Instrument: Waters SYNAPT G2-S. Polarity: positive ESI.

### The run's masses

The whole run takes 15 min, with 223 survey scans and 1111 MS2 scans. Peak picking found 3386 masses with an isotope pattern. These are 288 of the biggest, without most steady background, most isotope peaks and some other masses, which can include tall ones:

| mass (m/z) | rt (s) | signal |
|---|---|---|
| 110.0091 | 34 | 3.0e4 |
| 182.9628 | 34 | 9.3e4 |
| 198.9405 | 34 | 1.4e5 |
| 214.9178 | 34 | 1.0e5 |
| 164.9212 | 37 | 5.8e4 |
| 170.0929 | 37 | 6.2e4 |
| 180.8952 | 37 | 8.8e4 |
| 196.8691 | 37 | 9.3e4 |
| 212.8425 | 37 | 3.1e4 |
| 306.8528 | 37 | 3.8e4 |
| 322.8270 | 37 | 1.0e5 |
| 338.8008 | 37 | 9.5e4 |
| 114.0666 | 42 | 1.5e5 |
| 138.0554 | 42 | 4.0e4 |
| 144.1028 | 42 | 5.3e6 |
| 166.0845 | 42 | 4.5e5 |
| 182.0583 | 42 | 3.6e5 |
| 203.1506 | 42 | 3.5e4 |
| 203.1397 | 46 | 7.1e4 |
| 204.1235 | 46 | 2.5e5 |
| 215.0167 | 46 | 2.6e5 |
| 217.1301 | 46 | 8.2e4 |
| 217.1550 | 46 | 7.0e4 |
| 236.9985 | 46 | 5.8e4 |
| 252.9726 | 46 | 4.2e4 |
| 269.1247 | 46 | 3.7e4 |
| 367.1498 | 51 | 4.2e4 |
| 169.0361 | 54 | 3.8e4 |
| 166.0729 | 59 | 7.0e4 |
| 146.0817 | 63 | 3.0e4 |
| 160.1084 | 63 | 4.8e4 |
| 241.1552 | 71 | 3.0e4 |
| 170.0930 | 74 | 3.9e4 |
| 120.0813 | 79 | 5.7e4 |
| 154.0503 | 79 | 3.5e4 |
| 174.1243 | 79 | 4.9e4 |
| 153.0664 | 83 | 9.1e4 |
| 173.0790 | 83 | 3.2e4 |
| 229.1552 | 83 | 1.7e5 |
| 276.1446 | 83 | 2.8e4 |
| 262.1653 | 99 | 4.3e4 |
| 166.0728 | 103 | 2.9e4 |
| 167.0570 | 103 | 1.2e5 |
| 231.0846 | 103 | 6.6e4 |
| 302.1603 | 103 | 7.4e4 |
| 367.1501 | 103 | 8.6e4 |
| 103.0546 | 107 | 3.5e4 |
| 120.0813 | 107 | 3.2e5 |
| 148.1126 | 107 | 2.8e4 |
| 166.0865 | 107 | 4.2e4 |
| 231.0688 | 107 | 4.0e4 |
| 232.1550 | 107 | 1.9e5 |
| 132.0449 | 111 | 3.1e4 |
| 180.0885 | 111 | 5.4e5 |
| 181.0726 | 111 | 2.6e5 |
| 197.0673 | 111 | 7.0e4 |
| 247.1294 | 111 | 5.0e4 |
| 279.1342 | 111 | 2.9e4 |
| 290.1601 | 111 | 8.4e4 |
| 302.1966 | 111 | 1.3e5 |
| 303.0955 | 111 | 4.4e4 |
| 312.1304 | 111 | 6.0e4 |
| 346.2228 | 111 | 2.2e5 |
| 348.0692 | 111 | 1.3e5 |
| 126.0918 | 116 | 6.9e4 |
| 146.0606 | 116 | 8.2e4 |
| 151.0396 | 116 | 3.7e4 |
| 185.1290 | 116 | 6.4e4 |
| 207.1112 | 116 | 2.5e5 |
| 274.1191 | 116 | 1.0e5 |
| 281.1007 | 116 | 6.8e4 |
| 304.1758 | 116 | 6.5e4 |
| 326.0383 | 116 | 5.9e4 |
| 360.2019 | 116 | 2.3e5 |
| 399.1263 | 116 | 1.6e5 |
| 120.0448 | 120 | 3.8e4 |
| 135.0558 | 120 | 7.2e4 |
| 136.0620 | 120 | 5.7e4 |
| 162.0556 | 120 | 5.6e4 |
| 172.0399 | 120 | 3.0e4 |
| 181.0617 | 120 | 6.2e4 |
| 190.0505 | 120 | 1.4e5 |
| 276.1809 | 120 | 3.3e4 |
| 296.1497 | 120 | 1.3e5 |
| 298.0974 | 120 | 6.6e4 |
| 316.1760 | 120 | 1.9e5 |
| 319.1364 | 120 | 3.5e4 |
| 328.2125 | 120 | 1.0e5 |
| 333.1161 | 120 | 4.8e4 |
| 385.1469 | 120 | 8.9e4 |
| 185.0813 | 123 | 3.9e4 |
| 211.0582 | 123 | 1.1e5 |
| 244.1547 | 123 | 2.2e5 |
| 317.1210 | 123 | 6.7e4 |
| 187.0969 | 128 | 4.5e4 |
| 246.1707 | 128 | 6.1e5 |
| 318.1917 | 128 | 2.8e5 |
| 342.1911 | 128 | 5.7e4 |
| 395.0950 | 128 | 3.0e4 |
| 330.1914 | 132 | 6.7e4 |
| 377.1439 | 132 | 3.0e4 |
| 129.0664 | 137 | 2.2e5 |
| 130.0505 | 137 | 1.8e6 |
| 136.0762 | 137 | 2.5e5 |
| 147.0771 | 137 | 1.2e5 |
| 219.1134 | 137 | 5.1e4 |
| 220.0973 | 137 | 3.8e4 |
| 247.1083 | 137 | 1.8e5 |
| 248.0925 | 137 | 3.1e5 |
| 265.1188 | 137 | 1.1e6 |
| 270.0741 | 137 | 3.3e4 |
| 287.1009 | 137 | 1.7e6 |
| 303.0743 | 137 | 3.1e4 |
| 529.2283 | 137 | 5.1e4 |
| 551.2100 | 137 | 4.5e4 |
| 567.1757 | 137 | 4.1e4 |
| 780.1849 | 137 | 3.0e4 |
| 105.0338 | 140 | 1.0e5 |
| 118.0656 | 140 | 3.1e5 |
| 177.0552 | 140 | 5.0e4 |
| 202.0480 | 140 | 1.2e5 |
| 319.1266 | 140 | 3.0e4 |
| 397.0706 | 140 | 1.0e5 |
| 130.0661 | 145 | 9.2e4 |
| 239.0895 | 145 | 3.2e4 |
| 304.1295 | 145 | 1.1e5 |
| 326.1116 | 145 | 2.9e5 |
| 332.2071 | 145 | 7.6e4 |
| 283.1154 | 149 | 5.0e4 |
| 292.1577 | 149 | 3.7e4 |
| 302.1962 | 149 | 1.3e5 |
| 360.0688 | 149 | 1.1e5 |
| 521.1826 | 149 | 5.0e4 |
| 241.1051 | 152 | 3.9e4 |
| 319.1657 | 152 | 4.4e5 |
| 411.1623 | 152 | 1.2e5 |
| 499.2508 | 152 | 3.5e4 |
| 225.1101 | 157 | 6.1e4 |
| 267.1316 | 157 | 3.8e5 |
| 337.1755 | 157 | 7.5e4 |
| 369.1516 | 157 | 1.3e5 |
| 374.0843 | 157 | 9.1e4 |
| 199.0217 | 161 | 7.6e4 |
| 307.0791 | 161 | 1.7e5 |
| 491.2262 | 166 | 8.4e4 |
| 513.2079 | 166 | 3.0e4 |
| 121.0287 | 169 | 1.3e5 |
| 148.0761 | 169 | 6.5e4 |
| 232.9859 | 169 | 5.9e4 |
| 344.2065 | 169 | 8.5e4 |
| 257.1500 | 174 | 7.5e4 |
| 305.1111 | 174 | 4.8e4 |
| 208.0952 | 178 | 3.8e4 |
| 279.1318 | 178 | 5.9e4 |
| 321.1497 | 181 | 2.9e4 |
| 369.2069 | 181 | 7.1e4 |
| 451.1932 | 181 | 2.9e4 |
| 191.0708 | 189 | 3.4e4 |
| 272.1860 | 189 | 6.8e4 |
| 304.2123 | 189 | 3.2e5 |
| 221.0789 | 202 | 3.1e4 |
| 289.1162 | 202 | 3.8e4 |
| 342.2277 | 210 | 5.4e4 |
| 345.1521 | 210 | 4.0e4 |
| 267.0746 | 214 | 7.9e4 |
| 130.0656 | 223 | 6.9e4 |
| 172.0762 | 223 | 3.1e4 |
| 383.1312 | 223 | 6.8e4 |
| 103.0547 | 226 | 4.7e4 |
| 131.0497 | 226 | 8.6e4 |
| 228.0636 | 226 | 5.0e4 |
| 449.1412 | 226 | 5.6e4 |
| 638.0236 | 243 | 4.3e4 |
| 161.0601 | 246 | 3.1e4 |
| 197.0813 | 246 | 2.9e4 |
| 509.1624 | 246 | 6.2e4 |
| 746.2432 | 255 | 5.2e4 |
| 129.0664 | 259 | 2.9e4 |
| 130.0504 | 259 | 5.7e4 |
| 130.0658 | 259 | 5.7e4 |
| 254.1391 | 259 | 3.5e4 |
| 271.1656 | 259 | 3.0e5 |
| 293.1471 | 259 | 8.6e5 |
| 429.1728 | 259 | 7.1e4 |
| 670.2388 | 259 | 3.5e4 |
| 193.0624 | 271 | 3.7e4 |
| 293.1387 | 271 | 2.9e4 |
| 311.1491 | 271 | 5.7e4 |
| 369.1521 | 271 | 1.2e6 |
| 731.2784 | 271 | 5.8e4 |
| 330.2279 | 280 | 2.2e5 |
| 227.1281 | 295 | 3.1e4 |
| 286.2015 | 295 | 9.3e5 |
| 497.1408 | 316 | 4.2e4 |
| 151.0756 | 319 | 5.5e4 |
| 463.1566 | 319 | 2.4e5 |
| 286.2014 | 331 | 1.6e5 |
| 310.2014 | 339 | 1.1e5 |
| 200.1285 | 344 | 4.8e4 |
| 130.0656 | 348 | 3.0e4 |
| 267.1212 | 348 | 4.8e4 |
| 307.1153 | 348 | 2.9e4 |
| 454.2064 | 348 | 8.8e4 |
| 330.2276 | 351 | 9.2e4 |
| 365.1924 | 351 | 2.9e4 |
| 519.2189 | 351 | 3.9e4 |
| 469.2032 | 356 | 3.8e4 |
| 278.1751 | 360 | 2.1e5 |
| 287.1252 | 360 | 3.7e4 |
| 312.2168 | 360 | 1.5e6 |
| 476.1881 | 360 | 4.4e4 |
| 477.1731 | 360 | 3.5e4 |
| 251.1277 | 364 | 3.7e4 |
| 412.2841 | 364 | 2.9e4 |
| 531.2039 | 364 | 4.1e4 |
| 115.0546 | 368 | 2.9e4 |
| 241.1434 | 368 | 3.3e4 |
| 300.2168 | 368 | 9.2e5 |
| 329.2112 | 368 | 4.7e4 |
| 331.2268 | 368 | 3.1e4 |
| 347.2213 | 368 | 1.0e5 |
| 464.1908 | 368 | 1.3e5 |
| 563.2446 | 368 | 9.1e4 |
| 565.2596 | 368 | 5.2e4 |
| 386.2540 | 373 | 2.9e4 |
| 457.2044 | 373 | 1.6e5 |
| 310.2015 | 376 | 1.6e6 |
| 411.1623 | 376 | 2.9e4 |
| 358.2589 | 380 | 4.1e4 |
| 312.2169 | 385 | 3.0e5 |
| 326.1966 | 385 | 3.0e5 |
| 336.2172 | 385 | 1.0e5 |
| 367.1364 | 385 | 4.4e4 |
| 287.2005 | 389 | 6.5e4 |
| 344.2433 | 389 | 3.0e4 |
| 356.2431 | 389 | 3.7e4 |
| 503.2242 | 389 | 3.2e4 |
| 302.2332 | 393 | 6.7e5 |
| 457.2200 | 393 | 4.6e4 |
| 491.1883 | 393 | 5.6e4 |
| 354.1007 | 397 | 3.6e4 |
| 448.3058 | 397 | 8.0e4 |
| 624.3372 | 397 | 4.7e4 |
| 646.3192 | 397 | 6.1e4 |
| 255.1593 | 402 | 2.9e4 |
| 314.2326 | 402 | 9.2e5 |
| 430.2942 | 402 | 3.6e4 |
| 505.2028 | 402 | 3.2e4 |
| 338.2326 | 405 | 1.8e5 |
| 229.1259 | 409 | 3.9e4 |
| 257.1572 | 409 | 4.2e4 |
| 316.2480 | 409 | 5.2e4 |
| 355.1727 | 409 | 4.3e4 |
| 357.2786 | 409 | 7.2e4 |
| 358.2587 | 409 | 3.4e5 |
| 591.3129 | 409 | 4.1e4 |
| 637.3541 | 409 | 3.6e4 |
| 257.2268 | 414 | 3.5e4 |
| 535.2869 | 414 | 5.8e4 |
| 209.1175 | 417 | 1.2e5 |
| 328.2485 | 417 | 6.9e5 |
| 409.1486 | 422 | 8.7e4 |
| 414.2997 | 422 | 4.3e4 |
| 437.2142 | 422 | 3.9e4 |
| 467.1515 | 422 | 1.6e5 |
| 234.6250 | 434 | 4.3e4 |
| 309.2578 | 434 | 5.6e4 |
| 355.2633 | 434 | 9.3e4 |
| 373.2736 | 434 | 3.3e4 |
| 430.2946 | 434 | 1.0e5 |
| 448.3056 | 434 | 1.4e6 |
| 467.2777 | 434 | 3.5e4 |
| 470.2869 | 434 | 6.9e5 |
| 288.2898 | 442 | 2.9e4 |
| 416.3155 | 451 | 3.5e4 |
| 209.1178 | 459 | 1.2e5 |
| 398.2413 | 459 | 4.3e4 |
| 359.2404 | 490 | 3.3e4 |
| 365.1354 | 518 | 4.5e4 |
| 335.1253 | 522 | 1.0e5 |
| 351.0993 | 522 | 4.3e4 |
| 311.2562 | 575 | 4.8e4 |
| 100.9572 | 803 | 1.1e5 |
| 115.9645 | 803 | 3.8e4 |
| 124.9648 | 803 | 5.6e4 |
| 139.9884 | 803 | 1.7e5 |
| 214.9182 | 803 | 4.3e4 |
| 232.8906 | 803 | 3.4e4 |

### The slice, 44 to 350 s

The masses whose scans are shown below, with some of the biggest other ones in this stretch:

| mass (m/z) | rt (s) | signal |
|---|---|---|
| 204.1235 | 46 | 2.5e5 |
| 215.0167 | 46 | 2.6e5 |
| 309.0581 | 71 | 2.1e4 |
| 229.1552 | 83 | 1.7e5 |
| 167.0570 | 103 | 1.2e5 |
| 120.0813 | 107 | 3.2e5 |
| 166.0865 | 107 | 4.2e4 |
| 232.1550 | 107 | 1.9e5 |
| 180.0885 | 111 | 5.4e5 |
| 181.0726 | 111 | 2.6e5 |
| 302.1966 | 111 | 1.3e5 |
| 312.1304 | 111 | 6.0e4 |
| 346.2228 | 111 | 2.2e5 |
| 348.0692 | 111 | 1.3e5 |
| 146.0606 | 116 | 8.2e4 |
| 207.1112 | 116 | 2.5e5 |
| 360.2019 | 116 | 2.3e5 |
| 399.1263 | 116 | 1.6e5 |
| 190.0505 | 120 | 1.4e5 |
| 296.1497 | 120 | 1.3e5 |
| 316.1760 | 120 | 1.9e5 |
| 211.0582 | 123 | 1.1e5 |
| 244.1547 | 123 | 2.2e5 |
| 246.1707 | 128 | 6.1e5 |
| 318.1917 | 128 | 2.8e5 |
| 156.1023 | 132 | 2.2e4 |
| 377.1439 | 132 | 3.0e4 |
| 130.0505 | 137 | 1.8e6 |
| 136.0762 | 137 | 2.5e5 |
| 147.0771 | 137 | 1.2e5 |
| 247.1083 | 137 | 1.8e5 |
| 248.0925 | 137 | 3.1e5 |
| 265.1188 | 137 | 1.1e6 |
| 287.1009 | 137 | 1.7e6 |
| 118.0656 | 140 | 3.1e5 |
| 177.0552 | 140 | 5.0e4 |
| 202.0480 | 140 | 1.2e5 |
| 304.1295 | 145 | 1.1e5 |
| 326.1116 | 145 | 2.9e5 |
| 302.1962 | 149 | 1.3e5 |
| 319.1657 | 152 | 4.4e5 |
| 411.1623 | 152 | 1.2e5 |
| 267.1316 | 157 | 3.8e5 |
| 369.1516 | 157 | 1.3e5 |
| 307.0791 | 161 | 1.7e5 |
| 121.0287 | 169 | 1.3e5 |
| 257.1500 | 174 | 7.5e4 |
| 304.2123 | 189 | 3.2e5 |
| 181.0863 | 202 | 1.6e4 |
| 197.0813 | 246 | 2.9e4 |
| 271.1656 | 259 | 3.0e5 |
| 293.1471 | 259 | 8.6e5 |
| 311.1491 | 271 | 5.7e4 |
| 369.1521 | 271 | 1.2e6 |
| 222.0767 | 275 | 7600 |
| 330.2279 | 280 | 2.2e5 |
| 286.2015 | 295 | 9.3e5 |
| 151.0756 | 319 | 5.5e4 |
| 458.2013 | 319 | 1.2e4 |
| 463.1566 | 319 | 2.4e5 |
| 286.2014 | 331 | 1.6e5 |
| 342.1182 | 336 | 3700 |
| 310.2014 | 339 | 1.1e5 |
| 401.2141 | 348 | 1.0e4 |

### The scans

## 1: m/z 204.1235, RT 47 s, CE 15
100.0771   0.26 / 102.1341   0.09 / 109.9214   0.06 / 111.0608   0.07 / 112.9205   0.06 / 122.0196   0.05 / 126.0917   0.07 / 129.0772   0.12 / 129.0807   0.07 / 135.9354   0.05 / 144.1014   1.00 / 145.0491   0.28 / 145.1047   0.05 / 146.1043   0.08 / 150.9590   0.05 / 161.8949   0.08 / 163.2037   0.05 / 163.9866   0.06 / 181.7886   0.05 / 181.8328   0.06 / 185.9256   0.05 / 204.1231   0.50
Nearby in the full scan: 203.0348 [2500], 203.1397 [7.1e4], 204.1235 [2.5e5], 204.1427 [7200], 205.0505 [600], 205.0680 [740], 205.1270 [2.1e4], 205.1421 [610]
Composition C9H18NO4+; not identified further. Confidence 0.97.
Assigned peaks:
100.0771: C5H10NO+
126.0917: C7H12NO+ (loss of C2H6O3)
144.1014: C7H14NO2+ (loss of C2H4O2)
145.0491: C6H9O4+ (loss of C3H9N)
204.1231: C9H18NO4+ precursor

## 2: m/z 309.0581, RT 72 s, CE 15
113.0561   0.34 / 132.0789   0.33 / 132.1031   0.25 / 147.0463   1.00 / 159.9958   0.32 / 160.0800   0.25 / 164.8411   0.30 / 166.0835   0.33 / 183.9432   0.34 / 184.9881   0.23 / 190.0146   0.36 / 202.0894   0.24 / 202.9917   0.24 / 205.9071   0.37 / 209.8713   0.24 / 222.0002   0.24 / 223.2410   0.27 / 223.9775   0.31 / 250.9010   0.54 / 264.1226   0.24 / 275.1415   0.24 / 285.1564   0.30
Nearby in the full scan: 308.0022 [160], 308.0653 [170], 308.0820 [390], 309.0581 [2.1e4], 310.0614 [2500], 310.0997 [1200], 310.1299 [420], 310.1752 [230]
Low-mass fragments fit 132.1031 C6H14NO2+.

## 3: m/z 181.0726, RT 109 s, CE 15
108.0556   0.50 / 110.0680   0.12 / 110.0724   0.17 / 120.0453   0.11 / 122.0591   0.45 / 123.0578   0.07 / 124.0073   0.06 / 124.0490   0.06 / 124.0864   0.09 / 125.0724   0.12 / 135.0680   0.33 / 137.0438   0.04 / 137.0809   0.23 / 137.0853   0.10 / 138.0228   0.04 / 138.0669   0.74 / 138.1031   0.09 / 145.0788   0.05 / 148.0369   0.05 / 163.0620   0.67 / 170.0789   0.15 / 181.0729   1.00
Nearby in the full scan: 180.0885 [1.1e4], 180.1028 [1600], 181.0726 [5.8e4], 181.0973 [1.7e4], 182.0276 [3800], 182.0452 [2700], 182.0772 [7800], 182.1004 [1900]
Ion C7H9N4O2+, likely [M+H]+ of C7H8N4O2; structure open. Confidence 0.95.
Assigned peaks:
108.0556: C5H6N3+ (loss of C2H3NO2)
110.0724: C5H8N3+ (loss of C2HNO2)
125.0724: C6H9N2O+ (loss of CN2O)
135.0680: C6H7N4+ (loss of CH2O2)
137.0809: C6H9N4+ (loss of CO2)
138.0669: C6H8N3O+ (loss of HNCO)
163.0620: C7H7N4O+ (loss of H2O)
181.0729: C7H9N4O2+ precursor
Structure candidates for C7H8N4O2 [M+H]+, most likely first:
Theobromine, Cn1cnc2c1c(=O)[nH]c(=O)n2C (22%)
not listed (78%)

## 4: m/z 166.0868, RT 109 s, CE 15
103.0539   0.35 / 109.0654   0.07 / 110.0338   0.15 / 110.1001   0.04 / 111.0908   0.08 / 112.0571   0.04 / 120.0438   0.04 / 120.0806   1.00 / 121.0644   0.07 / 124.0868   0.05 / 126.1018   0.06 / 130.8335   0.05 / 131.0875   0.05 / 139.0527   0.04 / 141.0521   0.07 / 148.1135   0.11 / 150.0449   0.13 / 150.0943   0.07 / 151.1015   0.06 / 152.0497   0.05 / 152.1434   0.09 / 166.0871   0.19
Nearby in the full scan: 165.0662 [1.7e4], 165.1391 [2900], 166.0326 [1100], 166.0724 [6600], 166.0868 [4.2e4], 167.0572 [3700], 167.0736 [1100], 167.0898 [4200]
Composition C9H12NO2+; not identified further. Confidence 0.99.
Assigned peaks:
103.0539: C8H7+ (loss of CH5NO2)
109.0654: C7H9O+ (loss of C2H3NO)
120.0438: C7H6NO+ (loss of C2H6O)
120.0806: C8H10N+ (loss of CH2O2)
121.0644: C8H9O+ (loss of CH3NO)
166.0871: C9H12NO2+ precursor
Structure candidates for C9H11NO2 [M+H]+, most likely first:
Phenylalanine, NC(Cc1ccccc1)C(=O)O (8%)
Atrolactamide, CC(O)(C(N)=O)c1ccccc1 (6%)
not listed (86%)

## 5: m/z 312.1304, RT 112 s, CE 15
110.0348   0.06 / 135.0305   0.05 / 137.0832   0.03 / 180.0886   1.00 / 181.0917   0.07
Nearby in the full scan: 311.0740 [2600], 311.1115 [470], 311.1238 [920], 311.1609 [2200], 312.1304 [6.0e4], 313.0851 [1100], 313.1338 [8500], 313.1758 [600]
C12H17N5O5, seen as [M+H]+. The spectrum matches N2,N2-Dimethylguanosine, n1(C2OC(CO)C(O)C2O)cnc2c(=O)nc(N(C)C)[nH]c21 (MSI level 2). No standard was run, so an isomer is possible. (Nucleosides, nucleotides, and analogues > Purine nucleosides).
Assigned peaks:
110.0348: C4H4N3O+
135.0305: C5H3N4O+
137.0832: C6H9N4+
180.0886: C7H10N5O+

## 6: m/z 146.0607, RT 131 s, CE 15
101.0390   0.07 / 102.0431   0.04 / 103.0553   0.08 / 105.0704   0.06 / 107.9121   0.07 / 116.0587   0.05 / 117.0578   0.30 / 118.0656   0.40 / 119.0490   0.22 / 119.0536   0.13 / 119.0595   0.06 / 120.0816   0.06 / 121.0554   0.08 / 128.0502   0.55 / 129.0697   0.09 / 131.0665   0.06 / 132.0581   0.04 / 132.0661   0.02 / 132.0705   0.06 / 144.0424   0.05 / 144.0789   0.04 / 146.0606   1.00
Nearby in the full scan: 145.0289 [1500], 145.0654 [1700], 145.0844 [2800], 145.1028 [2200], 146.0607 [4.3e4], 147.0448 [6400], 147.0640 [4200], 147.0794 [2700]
Composition C9H8NO+; not identified further. Confidence 0.99.
Assigned peaks:
101.0390: C8H5+ (loss of CH3NO)
103.0553: C8H7+ (loss of HNCO)
118.0656: C8H8N+ (loss of CO)
119.0490: C8H7O+ (loss of HCN)
128.0502: C9H6N+ (loss of H2O)
146.0606: C9H8NO+ precursor

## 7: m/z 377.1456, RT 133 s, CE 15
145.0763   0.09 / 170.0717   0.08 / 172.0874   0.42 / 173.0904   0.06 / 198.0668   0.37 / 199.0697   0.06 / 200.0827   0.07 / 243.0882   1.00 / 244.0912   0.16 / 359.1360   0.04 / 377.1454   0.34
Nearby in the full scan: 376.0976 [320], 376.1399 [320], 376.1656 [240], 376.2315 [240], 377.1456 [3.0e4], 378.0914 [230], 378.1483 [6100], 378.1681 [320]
C17H20N4O6, [M+H]+: Riboflavin or an isomer (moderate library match). c1(C)cc2nc3c(=O)[nH]c(=O)nc-3n(CC(O)C(O)C(O)CO)c2cc1C. Class: Pteridines and derivatives.
Assigned peaks:
172.0874: C10H10N3+
198.0668: C11H8N3O+
200.0827: C11H10N3O+
359.1360: C17H19N4O5+ (loss of H2O)
377.1454: C17H21N4O6+ precursor

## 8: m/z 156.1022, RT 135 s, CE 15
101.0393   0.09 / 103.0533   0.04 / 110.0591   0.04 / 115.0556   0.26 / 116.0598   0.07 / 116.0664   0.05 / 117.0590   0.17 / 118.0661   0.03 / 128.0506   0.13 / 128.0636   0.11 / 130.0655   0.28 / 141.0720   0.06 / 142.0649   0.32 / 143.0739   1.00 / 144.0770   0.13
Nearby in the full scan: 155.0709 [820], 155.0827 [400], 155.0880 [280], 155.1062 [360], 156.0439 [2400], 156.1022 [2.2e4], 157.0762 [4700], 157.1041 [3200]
Not annotated.

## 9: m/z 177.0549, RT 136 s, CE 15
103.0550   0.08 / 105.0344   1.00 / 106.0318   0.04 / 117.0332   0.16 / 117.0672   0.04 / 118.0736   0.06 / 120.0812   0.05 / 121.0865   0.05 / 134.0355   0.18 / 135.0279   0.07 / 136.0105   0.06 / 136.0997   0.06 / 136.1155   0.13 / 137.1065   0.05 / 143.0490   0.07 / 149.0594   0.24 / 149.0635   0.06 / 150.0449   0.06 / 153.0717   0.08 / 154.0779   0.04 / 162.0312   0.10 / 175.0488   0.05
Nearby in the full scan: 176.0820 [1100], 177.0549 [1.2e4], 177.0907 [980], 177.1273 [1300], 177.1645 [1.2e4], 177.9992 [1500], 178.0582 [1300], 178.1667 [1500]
Composition C10H9O3+; not identified further. Confidence 0.96.
Assigned peaks:
103.0550: C8H7+ (loss of C2H2O3)
105.0344: C7H5O+ (loss of C3H4O2)
117.0332: C8H5O+ (loss of C2H4O2)
149.0594: C9H9O2+ (loss of CO)

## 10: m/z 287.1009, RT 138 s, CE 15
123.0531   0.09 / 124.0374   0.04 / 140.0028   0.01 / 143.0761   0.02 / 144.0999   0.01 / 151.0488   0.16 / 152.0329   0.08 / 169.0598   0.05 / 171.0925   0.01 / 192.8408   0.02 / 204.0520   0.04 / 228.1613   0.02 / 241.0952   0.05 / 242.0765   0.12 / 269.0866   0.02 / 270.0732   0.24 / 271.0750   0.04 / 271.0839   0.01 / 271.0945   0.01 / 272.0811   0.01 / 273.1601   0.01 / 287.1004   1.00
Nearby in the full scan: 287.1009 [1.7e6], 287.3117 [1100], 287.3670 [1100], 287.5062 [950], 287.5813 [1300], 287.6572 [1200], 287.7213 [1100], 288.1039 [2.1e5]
Phenylacetylglutamine, NC(=O)CCC(NC(=O)Cc1ccccc1)C(=O)O; C13H16N2O4, [M+Na]+. No standard was run. Confidence 0.91. Likely class: Carboxylic acids and derivatives.
Assigned peaks:
123.0531: C4H8N2NaO+
124.0374: C4H7NNaO2+
151.0488: C5H8N2NaO2+
171.0925: C11H11N2+
241.0952: C12H14N2NaO2+ (loss of CH2O2)
270.0732: C13H13NNaO4+ (loss of NH3)
287.1004: C13H16N2NaO4+ precursor
Structure candidates for C13H16N2O4 [M+Na]+, most likely first:
Phenylacetylglutamine, NC(=O)CCC(NC(=O)Cc1ccccc1)C(=O)O (91%)
not listed (9%)

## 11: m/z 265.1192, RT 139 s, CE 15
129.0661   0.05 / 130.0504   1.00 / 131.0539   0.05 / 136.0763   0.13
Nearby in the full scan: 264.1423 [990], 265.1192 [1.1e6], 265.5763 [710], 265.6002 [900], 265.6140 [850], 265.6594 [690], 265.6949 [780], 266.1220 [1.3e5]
Appears at about the same time as scan 10, and together they fit one molecule, C13H16N2O4, as [M+Na]+ there and [M+H]+ here. Phenylacetylglutamine, NC(=O)CCC(NC(=O)Cc1ccccc1)C(=O)O; C13H16N2O4, [M+H]+. No standard was run. Confidence 0.94. Likely class: Carboxylic acids and derivatives.
Assigned peaks:
129.0661: C5H9N2O2+
130.0504: C5H8NO3+
136.0763: C8H10NO+
Structure candidates for C13H16N2O4 [M+H]+, most likely first:
Phenylacetylglutamine, NC(=O)CCC(NC(=O)Cc1ccccc1)C(=O)O (94%)
not listed (6%)

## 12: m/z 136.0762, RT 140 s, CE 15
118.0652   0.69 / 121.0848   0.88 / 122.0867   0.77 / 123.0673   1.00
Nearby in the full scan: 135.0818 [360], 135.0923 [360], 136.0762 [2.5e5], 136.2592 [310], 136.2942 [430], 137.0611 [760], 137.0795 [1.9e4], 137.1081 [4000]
Composition C8H10NO+; not identified further. Confidence 0.95.
Assigned peaks:
118.0652: C8H8N+ (loss of H2O)

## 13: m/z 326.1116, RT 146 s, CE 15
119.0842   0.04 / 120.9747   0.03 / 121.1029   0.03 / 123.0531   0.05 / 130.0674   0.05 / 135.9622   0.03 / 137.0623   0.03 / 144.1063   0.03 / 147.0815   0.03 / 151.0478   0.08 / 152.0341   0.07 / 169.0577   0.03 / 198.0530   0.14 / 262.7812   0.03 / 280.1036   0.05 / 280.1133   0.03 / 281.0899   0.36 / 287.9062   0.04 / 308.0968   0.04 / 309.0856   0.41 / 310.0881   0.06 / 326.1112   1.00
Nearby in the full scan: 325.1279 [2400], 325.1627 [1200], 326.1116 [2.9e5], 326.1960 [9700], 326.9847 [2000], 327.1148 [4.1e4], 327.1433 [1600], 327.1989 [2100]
[M+Na]+ of C15H17N3O4, probably indol-3-ylacetylglutamine, NC(=O)CCC(NC(=O)Cc1c[nH]c2ccccc12)C(=O)O. Confidence 0.70. Likely class: Carboxylic acids and derivatives. A better scan would help confirm this.
Assigned peaks:
123.0531: C4H8N2NaO+
147.0815: C10H11O+
151.0478: C5H8N2NaO2+
152.0341: C7H6NO3+
169.0577: C5H10N2NaO3+
198.0530: C10H9NNaO2+
280.1036: C14H15N3NaO2+ (loss of CH2O2)
281.0899: C14H14N2NaO3+ (loss of CH3NO)
309.0856: C15H14N2NaO4+ (loss of NH3)
326.1112: C15H17N3NaO4+ precursor
Structure candidates for C15H17N3O4 [M+Na]+, most likely first:
indol-3-ylacetylglutamine, NC(=O)CCC(NC(=O)Cc1c[nH]c2ccccc12)C(=O)O (70%)
NC(=O)CCC(NC(=O)Cc1cc2ccccc2[nH]1)C(=O)O (3%)
not listed (27%)

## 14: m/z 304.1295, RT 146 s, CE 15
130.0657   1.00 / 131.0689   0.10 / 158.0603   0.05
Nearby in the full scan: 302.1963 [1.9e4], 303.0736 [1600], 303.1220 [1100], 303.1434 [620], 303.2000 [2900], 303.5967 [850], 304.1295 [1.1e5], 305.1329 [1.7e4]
Elutes with scan 13, and the two masses fit one molecule, C15H17N3O4, as [M+Na]+ there and [M+H]+ here. So this ion is probably C15H18N3O4+.
Assigned peaks:
130.0657: C9H8N+
158.0603: C10H8NO+
Structure candidates for C15H17N3O4 [M+H]+, most likely first:
indol-3-ylacetylglutamine, NC(=O)CCC(NC(=O)Cc1c[nH]c2ccccc12)C(=O)O (21%)
NC(=O)C(CCC(=O)O)NC(=O)Cc1c[nH]c2ccccc12 (in silico) (3%)
not listed (76%)

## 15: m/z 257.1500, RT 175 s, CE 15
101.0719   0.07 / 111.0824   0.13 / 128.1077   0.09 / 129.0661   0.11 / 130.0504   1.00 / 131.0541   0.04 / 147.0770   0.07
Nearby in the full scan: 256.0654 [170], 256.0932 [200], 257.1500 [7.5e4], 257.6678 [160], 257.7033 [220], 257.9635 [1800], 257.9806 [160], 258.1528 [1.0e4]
Ion C12H21N2O4+, likely [M+H]+ of C12H20N2O4; structure open. Confidence 0.92.
Assigned peaks:
101.0719: C4H9N2O+
128.1077: C7H14NO+
129.0661: C5H9N2O2+
130.0504: C5H8NO3+
147.0770: C5H11N2O3+
Structure candidates for C12H20N2O4 [M+H]+, most likely first:
C=CCCCCC(=O)NC(CCC(N)=O)C(=O)O (in silico) (8%)
N(2)-[(2E)-3-methylhex-2-enoyl]-glutamine, CCCC(C)=CC(=O)NC(CCC(N)=O)C(=O)O (3%)
not listed (89%)

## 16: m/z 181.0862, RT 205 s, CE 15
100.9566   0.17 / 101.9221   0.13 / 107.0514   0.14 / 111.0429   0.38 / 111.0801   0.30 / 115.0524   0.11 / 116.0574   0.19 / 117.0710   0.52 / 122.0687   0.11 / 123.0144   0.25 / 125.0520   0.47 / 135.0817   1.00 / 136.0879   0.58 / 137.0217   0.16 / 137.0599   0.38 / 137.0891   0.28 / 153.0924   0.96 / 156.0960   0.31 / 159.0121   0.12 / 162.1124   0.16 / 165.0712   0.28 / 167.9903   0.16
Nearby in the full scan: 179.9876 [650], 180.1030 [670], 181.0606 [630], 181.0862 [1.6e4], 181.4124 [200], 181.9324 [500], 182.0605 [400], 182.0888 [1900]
Composition C10H13O3+; not identified further. Confidence 0.96.
Assigned peaks:
111.0429: C6H7O2+ (loss of C4H6O)
111.0801: C7H11O+ (loss of C3H2O2)
117.0710: C9H9+ (loss of CH2O2 + H2O)
135.0817: C9H11O+ (loss of CH2O2)
137.0599: C8H9O2+ (loss of C2H4O)
153.0924: C9H13O2+ (loss of CO)

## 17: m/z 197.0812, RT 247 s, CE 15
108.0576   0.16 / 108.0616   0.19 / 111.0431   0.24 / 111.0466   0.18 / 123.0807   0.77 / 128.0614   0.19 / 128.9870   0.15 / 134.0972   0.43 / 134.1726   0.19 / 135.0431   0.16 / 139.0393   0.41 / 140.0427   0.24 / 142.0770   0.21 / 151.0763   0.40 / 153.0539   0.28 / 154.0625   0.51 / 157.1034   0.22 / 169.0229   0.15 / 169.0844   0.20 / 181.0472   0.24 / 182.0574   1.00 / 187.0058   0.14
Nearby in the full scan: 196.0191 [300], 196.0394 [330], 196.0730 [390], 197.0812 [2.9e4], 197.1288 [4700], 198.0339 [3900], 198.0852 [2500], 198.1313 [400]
Composition C10H13O4+; not identified further. Confidence 0.98.
Assigned peaks:
111.0431: C6H7O2+ (loss of C4H6O2)
123.0807: C8H11O+ (loss of C2H2O3)
135.0431: C8H7O2+ (loss of C2H6O2)
139.0393: C7H7O3+ (loss of C3H6O)
151.0763: C9H11O2+ (loss of CH2O2)
153.0539: C8H9O3+ (loss of C2H4O)
Structure candidates for C10H12O4 [M+H]+, most likely first:
Cantharidin, CC12C(=O)OC(=O)C1(C)C1CCC2O1 (7%)
(2,4-dimethoxy-3-methylphenyl) formate, COc1ccc(OC=O)c(OC)c1C (3%)
1-(2,4,6-trihydroxy-3-methylphenyl)propan-2-one, CC(=O)Cc1c(O)cc(O)c(C)c1O (3%)
not listed (87%)

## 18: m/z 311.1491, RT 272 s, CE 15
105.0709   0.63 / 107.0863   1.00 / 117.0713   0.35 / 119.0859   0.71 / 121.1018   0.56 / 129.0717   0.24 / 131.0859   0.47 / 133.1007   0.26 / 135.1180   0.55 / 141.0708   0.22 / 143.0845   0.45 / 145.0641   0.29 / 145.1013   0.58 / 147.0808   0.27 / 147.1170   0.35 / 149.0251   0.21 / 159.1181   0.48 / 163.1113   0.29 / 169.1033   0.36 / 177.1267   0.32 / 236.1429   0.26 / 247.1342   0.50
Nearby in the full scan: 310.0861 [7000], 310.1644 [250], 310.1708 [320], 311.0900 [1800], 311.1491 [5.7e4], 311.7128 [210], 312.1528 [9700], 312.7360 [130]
Ion C16H23O6+, likely [M+H]+ of C16H22O6; structure open. Confidence 0.88.
Assigned peaks:
105.0709: C8H9+
107.0863: C8H11+
117.0713: C9H9+
119.0859: C9H11+
121.1018: C9H13+
131.0859: C10H11+
133.1007: C10H13+
135.1180: C10H15+
141.0708: C11H9+
143.0845: C11H11+
145.0641: C10H9O+
145.1013: C11H13+
147.0808: C10H11O+
147.1170: C11H15+
159.1181: C12H15+
163.1113: C11H15O+
177.1267: C12H17O+
247.1342: C15H19O3+ (loss of CH2O2 + H2O)

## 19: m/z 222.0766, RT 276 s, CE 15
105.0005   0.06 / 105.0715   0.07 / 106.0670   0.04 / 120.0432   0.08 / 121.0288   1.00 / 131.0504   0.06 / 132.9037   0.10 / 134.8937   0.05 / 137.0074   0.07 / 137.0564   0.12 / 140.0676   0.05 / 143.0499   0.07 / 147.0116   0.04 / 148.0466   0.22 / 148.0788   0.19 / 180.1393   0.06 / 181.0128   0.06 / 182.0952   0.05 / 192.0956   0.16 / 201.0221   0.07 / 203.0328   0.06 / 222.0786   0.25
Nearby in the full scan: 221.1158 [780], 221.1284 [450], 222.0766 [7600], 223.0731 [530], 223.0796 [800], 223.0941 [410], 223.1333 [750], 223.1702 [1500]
Formula candidates: C11H12NO4+, score 0.32.

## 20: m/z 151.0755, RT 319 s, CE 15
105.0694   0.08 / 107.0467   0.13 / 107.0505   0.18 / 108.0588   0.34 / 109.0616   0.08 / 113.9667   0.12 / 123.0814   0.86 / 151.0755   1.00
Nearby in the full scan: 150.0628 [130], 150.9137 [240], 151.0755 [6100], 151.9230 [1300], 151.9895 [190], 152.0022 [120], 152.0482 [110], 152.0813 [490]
Ion C9H11O2+, likely [M+H]+ of C9H10O2; structure open. Confidence 0.91.
Assigned peaks:
105.0694: C8H9+ (loss of CH2O2)
107.0505: C7H7O+ (loss of C2H4O)
123.0814: C8H11O+ (loss of CO)
151.0755: C9H11O2+ precursor

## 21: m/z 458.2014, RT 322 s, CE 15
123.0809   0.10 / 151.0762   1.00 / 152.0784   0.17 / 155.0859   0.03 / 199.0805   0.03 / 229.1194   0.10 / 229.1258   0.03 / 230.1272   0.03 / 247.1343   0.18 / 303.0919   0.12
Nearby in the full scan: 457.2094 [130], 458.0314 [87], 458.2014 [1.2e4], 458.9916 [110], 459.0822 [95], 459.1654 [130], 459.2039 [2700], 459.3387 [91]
Ion C21H32NO10+, likely [M+NH4]+ of C21H28O10; structure open. Confidence 0.93. Likely class: Organooxygen compounds.
Assigned peaks:
123.0809: C8H11O+
151.0762: C9H11O2+
247.1343: C15H19O3+
Structure candidates for C21H28O10 [M+NH4]+, most likely first:
gamma-CEHC glucuronide, Cc1c(OC2OC(C(=O)O)C(O)C(O)C2O)cc2c(c1C)OC(C)(CCC(=O)O)CC2 (16%)
not listed (84%)

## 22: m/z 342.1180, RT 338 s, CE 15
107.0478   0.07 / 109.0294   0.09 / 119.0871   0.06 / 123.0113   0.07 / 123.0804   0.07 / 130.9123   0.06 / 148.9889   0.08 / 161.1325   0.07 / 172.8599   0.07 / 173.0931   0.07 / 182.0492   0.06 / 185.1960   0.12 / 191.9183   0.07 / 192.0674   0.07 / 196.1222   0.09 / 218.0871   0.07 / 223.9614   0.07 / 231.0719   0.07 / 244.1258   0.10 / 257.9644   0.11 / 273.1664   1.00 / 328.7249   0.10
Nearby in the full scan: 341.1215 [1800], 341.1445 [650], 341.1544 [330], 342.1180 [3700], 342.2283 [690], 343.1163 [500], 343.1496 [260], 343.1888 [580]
Low-mass fragments fit 161.1325 C12H17+, 109.0294 C6H5O2+.

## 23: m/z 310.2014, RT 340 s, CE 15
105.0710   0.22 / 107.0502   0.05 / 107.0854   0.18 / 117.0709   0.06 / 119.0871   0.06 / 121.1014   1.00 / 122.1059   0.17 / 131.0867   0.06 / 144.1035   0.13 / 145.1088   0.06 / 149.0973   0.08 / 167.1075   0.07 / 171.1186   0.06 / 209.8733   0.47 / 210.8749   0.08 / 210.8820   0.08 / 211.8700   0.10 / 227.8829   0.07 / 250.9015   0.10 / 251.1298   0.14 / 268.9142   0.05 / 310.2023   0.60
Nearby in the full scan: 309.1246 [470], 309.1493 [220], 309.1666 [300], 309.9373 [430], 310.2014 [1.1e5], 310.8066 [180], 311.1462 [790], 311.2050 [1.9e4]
Composition C17H28NO4+; not identified further. Confidence 0.96. Likely class: Fatty Acyls.
Assigned peaks:
105.0710: C8H9+
107.0502: C7H7O+
107.0854: C8H11+
117.0709: C9H9+
121.1014: C9H13+
131.0867: C10H11+
149.0973: C10H13O+
167.1075: C10H15O2+
251.1298: C14H19O4+ (loss of C3H9N)
310.2023: C17H28NO4+ precursor

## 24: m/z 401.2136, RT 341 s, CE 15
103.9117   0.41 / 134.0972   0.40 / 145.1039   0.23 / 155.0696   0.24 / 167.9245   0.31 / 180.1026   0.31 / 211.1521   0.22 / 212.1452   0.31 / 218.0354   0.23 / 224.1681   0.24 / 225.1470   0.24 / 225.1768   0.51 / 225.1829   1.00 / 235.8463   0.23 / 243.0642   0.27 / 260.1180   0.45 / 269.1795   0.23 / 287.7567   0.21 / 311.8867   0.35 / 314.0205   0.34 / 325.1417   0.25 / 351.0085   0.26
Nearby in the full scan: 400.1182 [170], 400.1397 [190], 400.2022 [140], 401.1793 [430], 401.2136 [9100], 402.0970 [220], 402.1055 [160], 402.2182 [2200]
Precursor loses C6H8O6 to 225.1829. Low-mass fragments fit 134.0972 C9H12N+.

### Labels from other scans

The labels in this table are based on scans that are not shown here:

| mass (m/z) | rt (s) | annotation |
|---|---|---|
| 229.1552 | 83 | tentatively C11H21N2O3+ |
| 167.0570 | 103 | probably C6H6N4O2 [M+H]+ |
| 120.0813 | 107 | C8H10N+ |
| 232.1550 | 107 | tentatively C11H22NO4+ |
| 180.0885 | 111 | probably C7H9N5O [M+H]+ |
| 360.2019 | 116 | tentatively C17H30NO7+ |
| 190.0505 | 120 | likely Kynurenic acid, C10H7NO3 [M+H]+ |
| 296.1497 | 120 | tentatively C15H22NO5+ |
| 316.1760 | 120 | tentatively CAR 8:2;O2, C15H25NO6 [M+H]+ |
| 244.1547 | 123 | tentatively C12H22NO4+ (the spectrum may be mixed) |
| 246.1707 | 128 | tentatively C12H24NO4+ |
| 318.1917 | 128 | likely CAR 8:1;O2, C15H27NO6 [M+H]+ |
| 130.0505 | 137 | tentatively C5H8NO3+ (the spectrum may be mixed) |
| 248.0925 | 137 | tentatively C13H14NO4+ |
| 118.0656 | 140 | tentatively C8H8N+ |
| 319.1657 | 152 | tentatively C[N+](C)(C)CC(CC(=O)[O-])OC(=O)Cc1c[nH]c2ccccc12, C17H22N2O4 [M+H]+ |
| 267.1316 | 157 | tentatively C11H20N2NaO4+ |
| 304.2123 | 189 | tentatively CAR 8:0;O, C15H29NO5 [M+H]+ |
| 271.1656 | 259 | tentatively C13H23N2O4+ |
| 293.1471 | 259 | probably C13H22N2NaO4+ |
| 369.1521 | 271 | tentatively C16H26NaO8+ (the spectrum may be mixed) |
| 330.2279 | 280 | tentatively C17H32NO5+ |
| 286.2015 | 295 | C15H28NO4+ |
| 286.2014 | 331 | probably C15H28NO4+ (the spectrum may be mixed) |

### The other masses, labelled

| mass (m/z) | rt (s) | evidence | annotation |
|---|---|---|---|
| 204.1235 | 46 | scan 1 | C9H18NO4+ |
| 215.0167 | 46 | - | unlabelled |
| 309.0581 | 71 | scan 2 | unlabelled |
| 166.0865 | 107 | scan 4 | C9H12NO2+, in a PEG-type series, so probably a contaminant |
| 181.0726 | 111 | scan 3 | probably C7H8N4O2 [M+H]+ |
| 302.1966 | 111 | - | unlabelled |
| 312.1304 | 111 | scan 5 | putatively N2,N2-Dimethylguanosine, C12H17N5O5 [M+H]+ |
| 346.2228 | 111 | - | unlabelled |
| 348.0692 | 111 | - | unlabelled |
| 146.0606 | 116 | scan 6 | C9H8NO+ |
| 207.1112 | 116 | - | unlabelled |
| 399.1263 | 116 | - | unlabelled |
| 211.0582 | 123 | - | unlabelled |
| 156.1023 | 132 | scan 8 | unlabelled |
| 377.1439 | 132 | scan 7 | tentatively Riboflavin or an isomer, C17H20N4O6 [M+H]+ |
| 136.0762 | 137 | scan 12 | C8H10NO+ |
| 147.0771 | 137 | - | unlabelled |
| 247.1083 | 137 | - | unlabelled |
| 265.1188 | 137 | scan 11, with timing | probably [M+H]+ of the molecule that gives 287.1009 (Phenylacetylglutamine) |
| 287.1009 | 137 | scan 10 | Phenylacetylglutamine, C13H16N2O4 [M+Na]+ |
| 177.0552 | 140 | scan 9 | C10H9O3+ |
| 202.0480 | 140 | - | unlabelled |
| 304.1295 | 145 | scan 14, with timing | probably [M+H]+ of the molecule that gives 326.1116 (likely indol-3-ylacetylglutamine) |
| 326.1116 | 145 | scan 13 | likely indol-3-ylacetylglutamine, C15H17N3O4 [M+Na]+ |
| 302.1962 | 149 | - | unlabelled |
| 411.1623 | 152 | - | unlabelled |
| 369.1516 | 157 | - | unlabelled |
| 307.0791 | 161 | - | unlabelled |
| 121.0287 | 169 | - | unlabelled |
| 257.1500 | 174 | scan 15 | probably C12H20N2O4 [M+H]+ |
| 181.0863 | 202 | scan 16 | C10H13O3+ |
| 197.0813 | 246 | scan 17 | C10H13O4+ |
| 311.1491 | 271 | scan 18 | probably C16H22O6 [M+H]+ |
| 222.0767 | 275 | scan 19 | unlabelled |
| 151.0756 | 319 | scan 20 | probably C9H10O2 [M+H]+ |
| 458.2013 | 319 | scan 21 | probably C21H28O10 [M+NH4]+ |
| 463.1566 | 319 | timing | probably [M+Na]+ of the molecule that gives 458.2013 (C21H28O10) |
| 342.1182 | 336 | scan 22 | unlabelled |
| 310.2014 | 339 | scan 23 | C17H28NO4+ |
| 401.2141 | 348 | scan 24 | unlabelled |

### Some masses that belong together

- At 137 s, 2 masses probably come from one molecule, Phenylacetylglutamine (C13H16N2O4): 287.1009 [M+Na]+ and 265.1188 [M+H]+.
- At 145 s, 2 masses probably come from one molecule, likely indol-3-ylacetylglutamine (C15H17N3O4): 326.1116 [M+Na]+ and 304.1295 [M+H]+.
- At 319 s, 2 masses probably come from one molecule, C21H28O10: 458.2013 [M+NH4]+ and 463.1566 [M+Na]+.